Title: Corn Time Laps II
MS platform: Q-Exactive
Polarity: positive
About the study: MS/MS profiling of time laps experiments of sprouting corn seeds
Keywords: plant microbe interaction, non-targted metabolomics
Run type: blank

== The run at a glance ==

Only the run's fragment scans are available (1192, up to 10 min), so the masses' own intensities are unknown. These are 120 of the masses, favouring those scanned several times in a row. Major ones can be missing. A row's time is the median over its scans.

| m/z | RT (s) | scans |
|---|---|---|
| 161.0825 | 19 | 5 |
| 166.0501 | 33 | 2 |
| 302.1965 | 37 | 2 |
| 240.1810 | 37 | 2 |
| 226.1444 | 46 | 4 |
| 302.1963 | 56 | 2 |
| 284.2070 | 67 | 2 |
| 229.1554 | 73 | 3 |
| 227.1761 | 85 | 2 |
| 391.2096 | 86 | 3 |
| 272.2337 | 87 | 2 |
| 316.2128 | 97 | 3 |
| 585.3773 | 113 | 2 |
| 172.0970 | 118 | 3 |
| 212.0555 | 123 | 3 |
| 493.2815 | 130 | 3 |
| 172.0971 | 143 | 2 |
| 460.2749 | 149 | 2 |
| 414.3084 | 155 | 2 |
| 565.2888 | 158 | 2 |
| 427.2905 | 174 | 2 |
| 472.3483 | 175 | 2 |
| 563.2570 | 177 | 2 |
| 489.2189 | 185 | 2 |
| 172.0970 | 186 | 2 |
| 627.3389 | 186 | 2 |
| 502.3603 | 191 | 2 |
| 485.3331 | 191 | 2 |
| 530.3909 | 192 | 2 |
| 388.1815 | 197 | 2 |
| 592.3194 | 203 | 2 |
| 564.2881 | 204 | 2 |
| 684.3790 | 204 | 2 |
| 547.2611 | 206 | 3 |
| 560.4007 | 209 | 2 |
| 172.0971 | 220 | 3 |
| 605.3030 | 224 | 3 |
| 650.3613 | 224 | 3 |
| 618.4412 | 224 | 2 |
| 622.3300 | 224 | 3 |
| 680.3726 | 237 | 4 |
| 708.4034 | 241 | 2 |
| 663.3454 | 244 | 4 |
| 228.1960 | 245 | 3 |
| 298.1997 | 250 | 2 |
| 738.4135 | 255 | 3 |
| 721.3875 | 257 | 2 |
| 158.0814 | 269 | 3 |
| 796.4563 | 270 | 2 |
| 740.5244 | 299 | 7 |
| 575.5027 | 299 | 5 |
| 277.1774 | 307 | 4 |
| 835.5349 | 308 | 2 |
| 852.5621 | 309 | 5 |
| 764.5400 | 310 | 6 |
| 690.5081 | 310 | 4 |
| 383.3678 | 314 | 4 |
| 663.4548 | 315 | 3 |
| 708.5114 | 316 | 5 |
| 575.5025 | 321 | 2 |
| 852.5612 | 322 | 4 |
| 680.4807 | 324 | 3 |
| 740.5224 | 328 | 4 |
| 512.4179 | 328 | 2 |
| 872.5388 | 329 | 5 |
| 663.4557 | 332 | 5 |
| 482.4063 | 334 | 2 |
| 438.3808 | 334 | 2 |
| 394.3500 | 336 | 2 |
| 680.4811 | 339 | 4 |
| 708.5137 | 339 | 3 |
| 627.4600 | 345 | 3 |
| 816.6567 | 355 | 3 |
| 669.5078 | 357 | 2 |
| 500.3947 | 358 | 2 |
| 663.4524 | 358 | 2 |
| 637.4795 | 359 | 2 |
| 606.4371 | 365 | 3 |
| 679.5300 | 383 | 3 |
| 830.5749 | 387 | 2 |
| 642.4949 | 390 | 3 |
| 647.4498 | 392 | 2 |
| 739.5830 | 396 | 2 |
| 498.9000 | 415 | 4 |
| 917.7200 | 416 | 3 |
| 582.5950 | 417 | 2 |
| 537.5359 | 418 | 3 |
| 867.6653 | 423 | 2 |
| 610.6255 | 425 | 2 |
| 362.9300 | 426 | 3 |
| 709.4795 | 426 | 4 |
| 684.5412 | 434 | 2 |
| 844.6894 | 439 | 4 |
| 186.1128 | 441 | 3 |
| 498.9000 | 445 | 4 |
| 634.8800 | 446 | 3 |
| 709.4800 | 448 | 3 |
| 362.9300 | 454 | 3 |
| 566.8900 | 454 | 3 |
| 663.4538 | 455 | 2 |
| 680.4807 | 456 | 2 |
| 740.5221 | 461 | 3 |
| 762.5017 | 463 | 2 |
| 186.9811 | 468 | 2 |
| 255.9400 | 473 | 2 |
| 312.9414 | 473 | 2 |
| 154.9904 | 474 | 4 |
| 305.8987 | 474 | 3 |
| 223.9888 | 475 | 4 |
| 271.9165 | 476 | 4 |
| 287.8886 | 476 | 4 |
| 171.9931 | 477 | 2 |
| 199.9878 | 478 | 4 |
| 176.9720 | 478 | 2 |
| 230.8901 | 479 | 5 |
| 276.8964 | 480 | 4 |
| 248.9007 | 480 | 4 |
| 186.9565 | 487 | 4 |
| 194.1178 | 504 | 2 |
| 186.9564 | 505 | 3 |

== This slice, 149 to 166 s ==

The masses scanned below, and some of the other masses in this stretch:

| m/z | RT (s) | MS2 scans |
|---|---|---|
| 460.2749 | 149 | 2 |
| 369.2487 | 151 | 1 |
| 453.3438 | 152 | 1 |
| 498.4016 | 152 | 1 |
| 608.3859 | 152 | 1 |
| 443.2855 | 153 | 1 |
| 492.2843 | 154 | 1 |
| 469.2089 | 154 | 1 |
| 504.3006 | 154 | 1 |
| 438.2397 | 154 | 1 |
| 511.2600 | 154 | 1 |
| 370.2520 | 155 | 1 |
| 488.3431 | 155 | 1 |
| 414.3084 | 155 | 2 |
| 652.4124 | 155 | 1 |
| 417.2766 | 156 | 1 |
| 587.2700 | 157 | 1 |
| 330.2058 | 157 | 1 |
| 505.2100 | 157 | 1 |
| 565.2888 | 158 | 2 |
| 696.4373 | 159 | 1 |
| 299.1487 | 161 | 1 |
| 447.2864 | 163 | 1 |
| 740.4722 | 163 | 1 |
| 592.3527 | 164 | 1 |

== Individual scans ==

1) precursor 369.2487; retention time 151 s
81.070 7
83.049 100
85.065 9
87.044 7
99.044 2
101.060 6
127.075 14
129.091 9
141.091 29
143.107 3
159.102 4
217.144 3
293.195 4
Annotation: Ion C17H37O8+, likely [M+H]+ of C17H36O8; structure open.
Peaks:
- 81.070 C6H9+
- 83.049 C5H7O+
- 85.065 C5H9O+
- 87.044 C4H7O2+
- 101.060 C5H9O2+
- 127.075 C7H11O2+
- 129.091 C7H13O2+
- 141.091 C8H13O2+

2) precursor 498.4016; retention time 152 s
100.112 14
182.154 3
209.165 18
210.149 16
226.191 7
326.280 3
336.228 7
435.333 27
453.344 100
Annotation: Best ion formula, uncertain: C25H56NO8+. The call may need more than this one scan.
Peaks:
- 210.149 C12H20NO2+
- 435.333 C23H47O7+
- 453.344 C23H49O8+
Chance of each structure for C25H52O8 [M+NH4]+:
- CCCCCCCCCCCOCCOCCOCCOCCOCCOCCOCCO (35%)
- none of these (65%)

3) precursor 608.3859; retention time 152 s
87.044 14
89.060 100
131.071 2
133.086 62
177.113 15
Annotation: [M+NH4]+ of C26H54O14: HO-PEG13-OH, OCCOCCOCCOCCOCCOCCOCCOCCOCCOCCOCCOCCOCCO. Likely class: Organooxygen compounds.
Peaks:
- 87.044 C4H7O2+
- 89.060 C4H9O2+ (*CCOCCO)
- 133.086 C6H13O3+ (*CCOCCOCCO)
- 177.113 C8H17O4+ (*CCOCCOCCOCCO)
Chance of each structure for C26H54O14 [M+NH4]+:
- HO-PEG13-OH, OCCOCCOCCOCCOCCOCCOCCOCCOCCOCCOCCOCCOCCO (97%)
- none of these (3%)

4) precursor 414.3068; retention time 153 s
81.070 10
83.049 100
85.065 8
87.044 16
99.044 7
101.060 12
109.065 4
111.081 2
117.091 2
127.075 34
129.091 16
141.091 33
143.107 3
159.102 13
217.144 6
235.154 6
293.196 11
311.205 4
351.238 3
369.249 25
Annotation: Best ion formula, uncertain: C19H44NO8+.
Peaks:
- 81.070 C6H9+
- 83.049 C5H7O+
- 85.065 C5H9O+
- 87.044 C4H7O2+
- 99.044 C5H7O2+
- 101.060 C5H9O2+
- 127.075 C7H11O2+
- 129.091 C7H13O2+
- 141.091 C8H13O2+
- 159.102 C8H15O3+
- 217.144 C11H21O4+
- 369.249 C17H37O8+

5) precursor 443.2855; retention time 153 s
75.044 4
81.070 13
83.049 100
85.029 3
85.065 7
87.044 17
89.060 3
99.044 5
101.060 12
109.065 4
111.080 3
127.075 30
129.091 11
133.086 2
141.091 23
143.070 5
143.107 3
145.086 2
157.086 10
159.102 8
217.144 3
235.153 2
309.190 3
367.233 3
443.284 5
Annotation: Best ion formula, uncertain: C20H43O10+.
Peaks:
- 75.044 C3H7O2+
- 81.070 C6H9+
- 83.049 C5H7O+
- 85.065 C5H9O+
- 87.044 C4H7O2+
- 99.044 C5H7O2+
- 101.060 C5H9O2+
- 109.065 C7H9O+
- 127.075 C7H11O2+
- 129.091 C7H13O2+
- 141.091 C8H13O2+
- 143.070 C7H11O3+
- 157.086 C8H13O3+
- 159.102 C8H15O3+
- 443.284 precursor

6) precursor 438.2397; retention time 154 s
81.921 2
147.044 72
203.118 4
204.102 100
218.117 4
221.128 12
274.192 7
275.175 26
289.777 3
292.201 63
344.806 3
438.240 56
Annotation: Formula C25H31N3O4, ion [M+H]+. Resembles Dicoumaroyl Spermidine (O=C(C=Cc1ccc(O)cc1)NCCCCNCCCNC(=O)C=Cc1ccc(O)cc1) but not peak for peak; possibly an isomer.
Peaks:
- 147.044 C9H7O2+
- 203.118 C12H15N2O+
- 204.102 C12H14NO2+
- 221.128 C12H17N2O2+
- 274.192 C16H24N3O+
- 275.175 C16H23N2O2+
- 292.201 C16H26N3O2+
- 438.240 precursor

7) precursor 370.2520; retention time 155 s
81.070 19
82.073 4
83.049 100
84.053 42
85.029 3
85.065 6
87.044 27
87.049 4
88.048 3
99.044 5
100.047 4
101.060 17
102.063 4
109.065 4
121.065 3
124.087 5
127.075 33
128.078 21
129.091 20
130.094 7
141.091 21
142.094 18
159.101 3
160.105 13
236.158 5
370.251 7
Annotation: Best ion formula, uncertain: C17H37O8+. What was isolated is the M+1 isotope of that ion.

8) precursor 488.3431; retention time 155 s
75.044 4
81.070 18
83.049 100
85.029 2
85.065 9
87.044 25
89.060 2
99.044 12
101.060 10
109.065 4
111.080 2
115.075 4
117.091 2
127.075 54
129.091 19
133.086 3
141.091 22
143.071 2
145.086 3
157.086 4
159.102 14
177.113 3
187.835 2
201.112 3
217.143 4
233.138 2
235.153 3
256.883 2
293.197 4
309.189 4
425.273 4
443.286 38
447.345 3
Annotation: Neutral losses: C2H7N to 443.286. By mass alone: 87.044 C4H7O2+, 81.070 C6H9+. No formula scored well. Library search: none.

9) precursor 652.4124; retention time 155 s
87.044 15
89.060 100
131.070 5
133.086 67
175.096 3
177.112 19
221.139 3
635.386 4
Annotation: C28H58O15, [M+NH4]+: HO-PEG14-OH or an isomer (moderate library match). C(COCCOCCOCCOCCOCCOCCOCCOCCOCCOCCOCCOCCO)OCCO.
Peaks:
- 87.044 C4H7O2+
- 89.060 C4H9O2+
- 131.070 C6H11O3+
- 133.086 C6H13O3+
- 175.096 C8H15O4+
- 177.112 C8H17O4+
- 221.139 C10H21O5+
- 635.386 C28H59O15+

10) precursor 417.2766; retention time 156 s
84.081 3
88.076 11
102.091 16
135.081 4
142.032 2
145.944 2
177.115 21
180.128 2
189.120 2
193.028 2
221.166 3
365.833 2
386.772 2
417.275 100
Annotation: By mass alone: 88.076 C4H10NO+, 84.081 C5H10N+. No formula scored well. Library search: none.

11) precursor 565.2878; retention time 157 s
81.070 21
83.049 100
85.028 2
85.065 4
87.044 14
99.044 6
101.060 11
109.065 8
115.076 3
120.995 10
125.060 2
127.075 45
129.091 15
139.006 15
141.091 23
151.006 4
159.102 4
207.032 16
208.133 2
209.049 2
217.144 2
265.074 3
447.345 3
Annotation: By mass alone: 87.044 C4H7O2+, 81.070 C6H9+. No formula scored well. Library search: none.

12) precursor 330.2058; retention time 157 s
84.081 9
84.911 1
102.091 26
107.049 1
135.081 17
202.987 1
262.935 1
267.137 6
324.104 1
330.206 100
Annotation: Tentatively CN(C)CC(O)COc1ccc(C(C)(C)c2ccc(O)cc2)cc1 or a related isomer (C20H27NO3, [M+H]+). Likely class: Benzene and substituted derivatives.
Peaks:
- 84.081 C5H10N+
- 102.091 C5H12NO+
- 107.049 C7H7O+
- 135.081 C9H11O+
- 267.137 C18H19O2+
- 330.206 precursor
Chance of each structure for C20H27NO3 [M+H]+:
- CN(C)CC(O)COc1ccc(C(C)(C)c2ccc(O)cc2)cc1 (19%)
- CCNCC(O)COc1ccc(C(C)(C)c2ccc(O)cc2)cc1 (in silico) (7%)
- none of these (74%)

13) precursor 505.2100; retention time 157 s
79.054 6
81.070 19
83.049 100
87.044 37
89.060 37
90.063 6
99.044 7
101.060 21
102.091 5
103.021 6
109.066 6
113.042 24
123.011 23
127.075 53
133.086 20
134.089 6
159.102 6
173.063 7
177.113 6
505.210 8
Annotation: By mass alone: 159.102 C8H15O3+, 109.066 C7H9O+, 99.044 C5H7O2+, 89.060 C4H9O2+, 87.044 C4H7O2+, 81.070 C6H9+, 79.054 C6H7+. Formula candidates: C23H37O10S+ 0.45. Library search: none.

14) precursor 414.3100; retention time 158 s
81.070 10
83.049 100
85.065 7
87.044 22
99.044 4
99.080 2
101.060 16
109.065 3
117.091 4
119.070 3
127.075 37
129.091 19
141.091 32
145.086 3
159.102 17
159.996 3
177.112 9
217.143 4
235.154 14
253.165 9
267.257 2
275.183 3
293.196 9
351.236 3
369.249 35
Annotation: Best ion formula, uncertain: C19H44NO8+.
Peaks:
- 81.070 C6H9+
- 83.049 C5H7O+
- 85.065 C5H9O+
- 87.044 C4H7O2+
- 99.044 C5H7O2+
- 101.060 C5H9O2+
- 117.091 C6H13O2+
- 127.075 C7H11O2+
- 129.091 C7H13O2+
- 141.091 C8H13O2+
- 159.102 C8H15O3+
- 177.112 C8H17O4+
- 217.143 C11H21O4+
- 253.165 C11H25O6+
- 369.249 C17H37O8+

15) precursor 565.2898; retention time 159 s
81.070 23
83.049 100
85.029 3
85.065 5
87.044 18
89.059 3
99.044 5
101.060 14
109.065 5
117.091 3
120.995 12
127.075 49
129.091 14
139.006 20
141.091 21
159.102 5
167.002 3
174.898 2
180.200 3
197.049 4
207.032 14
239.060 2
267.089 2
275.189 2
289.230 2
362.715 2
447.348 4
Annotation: By mass alone: 87.044 C4H7O2+, 81.070 C6H9+. No formula scored well. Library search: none.

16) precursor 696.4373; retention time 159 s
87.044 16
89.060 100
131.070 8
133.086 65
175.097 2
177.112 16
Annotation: [M+NH4]+ of C30H62O16, probably HO-PEG15-OH, OCCOCCOCCOCCOCCOCCOCCOCCOCCOCCOCCOCCOCCOCCOCCO. Likely class: Organooxygen compounds.
Peaks:
- 87.044 C4H7O2+
- 89.060 C4H9O2+ (*CCOCCO)
- 131.070 C6H11O3+
- 133.086 C6H13O3+ (*CCOCCOCCO)
- 177.112 C8H17O4+ (*CCOCCOCCOCCO)
Chance of each structure for C30H62O16 [M+NH4]+:
- HO-PEG15-OH, OCCOCCOCCOCCOCCOCCOCCOCCOCCOCCOCCOCCOCCOCCOCCO (89%)
- none of these (11%)

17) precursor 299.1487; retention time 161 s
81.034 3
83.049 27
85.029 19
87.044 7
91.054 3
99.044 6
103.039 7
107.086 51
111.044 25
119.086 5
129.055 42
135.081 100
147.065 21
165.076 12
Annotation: Ion C15H23O6+, likely [M+H]+ of C15H22O6; structure open.
Peaks:
- 83.049 C5H7O+
- 85.029 C4H5O2+
- 87.044 C4H7O2+
- 99.044 C5H7O2+
- 103.039 C4H7O3+
- 107.086 C8H11+
- 111.044 C6H7O2+
- 119.086 C9H11+
- 129.055 C6H9O3+
- 135.081 C9H11O+
- 147.065 C6H11O4+
- 165.076 C6H13O5+
Chance of each structure for C15H22O6 [M+H]+:
- Cc1ccc(C2OCC(O)C(C(O)C(O)CO)O2)cc1C (17%)
- Cc1ccc(C2OC(CO)C(O)C(C(O)CO)O2)cc1C (8%)
- Cc1ccc(C2OCC(O)C(C(O)C(O)CO)O2)c(C)c1 (6%)
- none of these (69%)

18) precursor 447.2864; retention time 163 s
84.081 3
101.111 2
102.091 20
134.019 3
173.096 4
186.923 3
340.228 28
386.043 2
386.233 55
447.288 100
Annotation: Formula candidates: C25H39N2O5+ 0.21. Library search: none.

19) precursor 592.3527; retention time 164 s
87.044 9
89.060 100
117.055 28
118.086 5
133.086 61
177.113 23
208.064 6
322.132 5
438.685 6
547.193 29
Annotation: [M+NH4]+ of C25H50O14, probably COC(=O)COCCOCCOCCOCCOCCOCCOCCOCCOCCOCCOCCO. Likely class: Carboxylic acids and derivatives.
Peaks:
- 87.044 C4H7O2+
- 89.060 C4H9O2+ (*CCOCCO)
- 117.055 C5H9O3+
- 133.086 C6H13O3+ (*CCOCCOCCO)
Chance of each structure for C25H50O14 [M+NH4]+:
- COC(=O)COCCOCCOCCOCCOCCOCCOCCOCCOCCOCCOCCO (70%)
- none of these (30%)

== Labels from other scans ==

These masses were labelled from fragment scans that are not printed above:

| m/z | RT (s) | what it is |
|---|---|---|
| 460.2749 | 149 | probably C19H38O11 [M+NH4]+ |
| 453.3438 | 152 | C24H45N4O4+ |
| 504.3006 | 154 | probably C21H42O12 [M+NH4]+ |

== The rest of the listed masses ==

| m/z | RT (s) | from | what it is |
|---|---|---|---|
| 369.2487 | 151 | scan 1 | probably C17H36O8 [M+H]+ |
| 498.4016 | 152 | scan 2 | tentatively C25H56NO8+ |
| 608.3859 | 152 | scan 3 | HO-PEG13-OH, C26H54O14 [M+NH4]+, usually a lab contaminant |
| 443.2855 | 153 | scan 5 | tentatively C20H43O10+ |
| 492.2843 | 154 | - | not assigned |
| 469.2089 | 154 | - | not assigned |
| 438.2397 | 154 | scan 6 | tentatively Dicoumaroyl Spermidine or an isomer, C25H31N3O4 [M+H]+ |
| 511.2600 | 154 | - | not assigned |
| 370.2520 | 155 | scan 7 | perhaps an isotope peak of C17H37O8+ |
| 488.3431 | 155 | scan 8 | not assigned |
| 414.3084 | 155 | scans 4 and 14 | tentatively C19H44NO8+ |
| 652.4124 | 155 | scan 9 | tentatively HO-PEG14-OH or an isomer, C28H58O15 [M+NH4]+, usually a lab contaminant |
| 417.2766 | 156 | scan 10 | not assigned |
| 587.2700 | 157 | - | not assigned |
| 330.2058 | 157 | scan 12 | tentatively CN(C)CC(O)COc1ccc(C(C)(C)c2ccc(O)cc2)cc1 or an isomer, C20H27NO3 [M+H]+, usually a lab contaminant |
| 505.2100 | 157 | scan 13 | not assigned |
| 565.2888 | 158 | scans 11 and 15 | not assigned |
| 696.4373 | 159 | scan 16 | likely HO-PEG15-OH, C30H62O16 [M+NH4]+, usually a lab contaminant |
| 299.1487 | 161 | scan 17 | probably C15H22O6 [M+H]+ |
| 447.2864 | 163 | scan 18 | not assigned |
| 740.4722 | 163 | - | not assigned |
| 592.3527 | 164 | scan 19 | likely COC(=O)COCCOCCOCCOCCOCCOCCOCCOCCOCCOCCOCCO, C25H50O14 [M+NH4]+, usually a lab contaminant |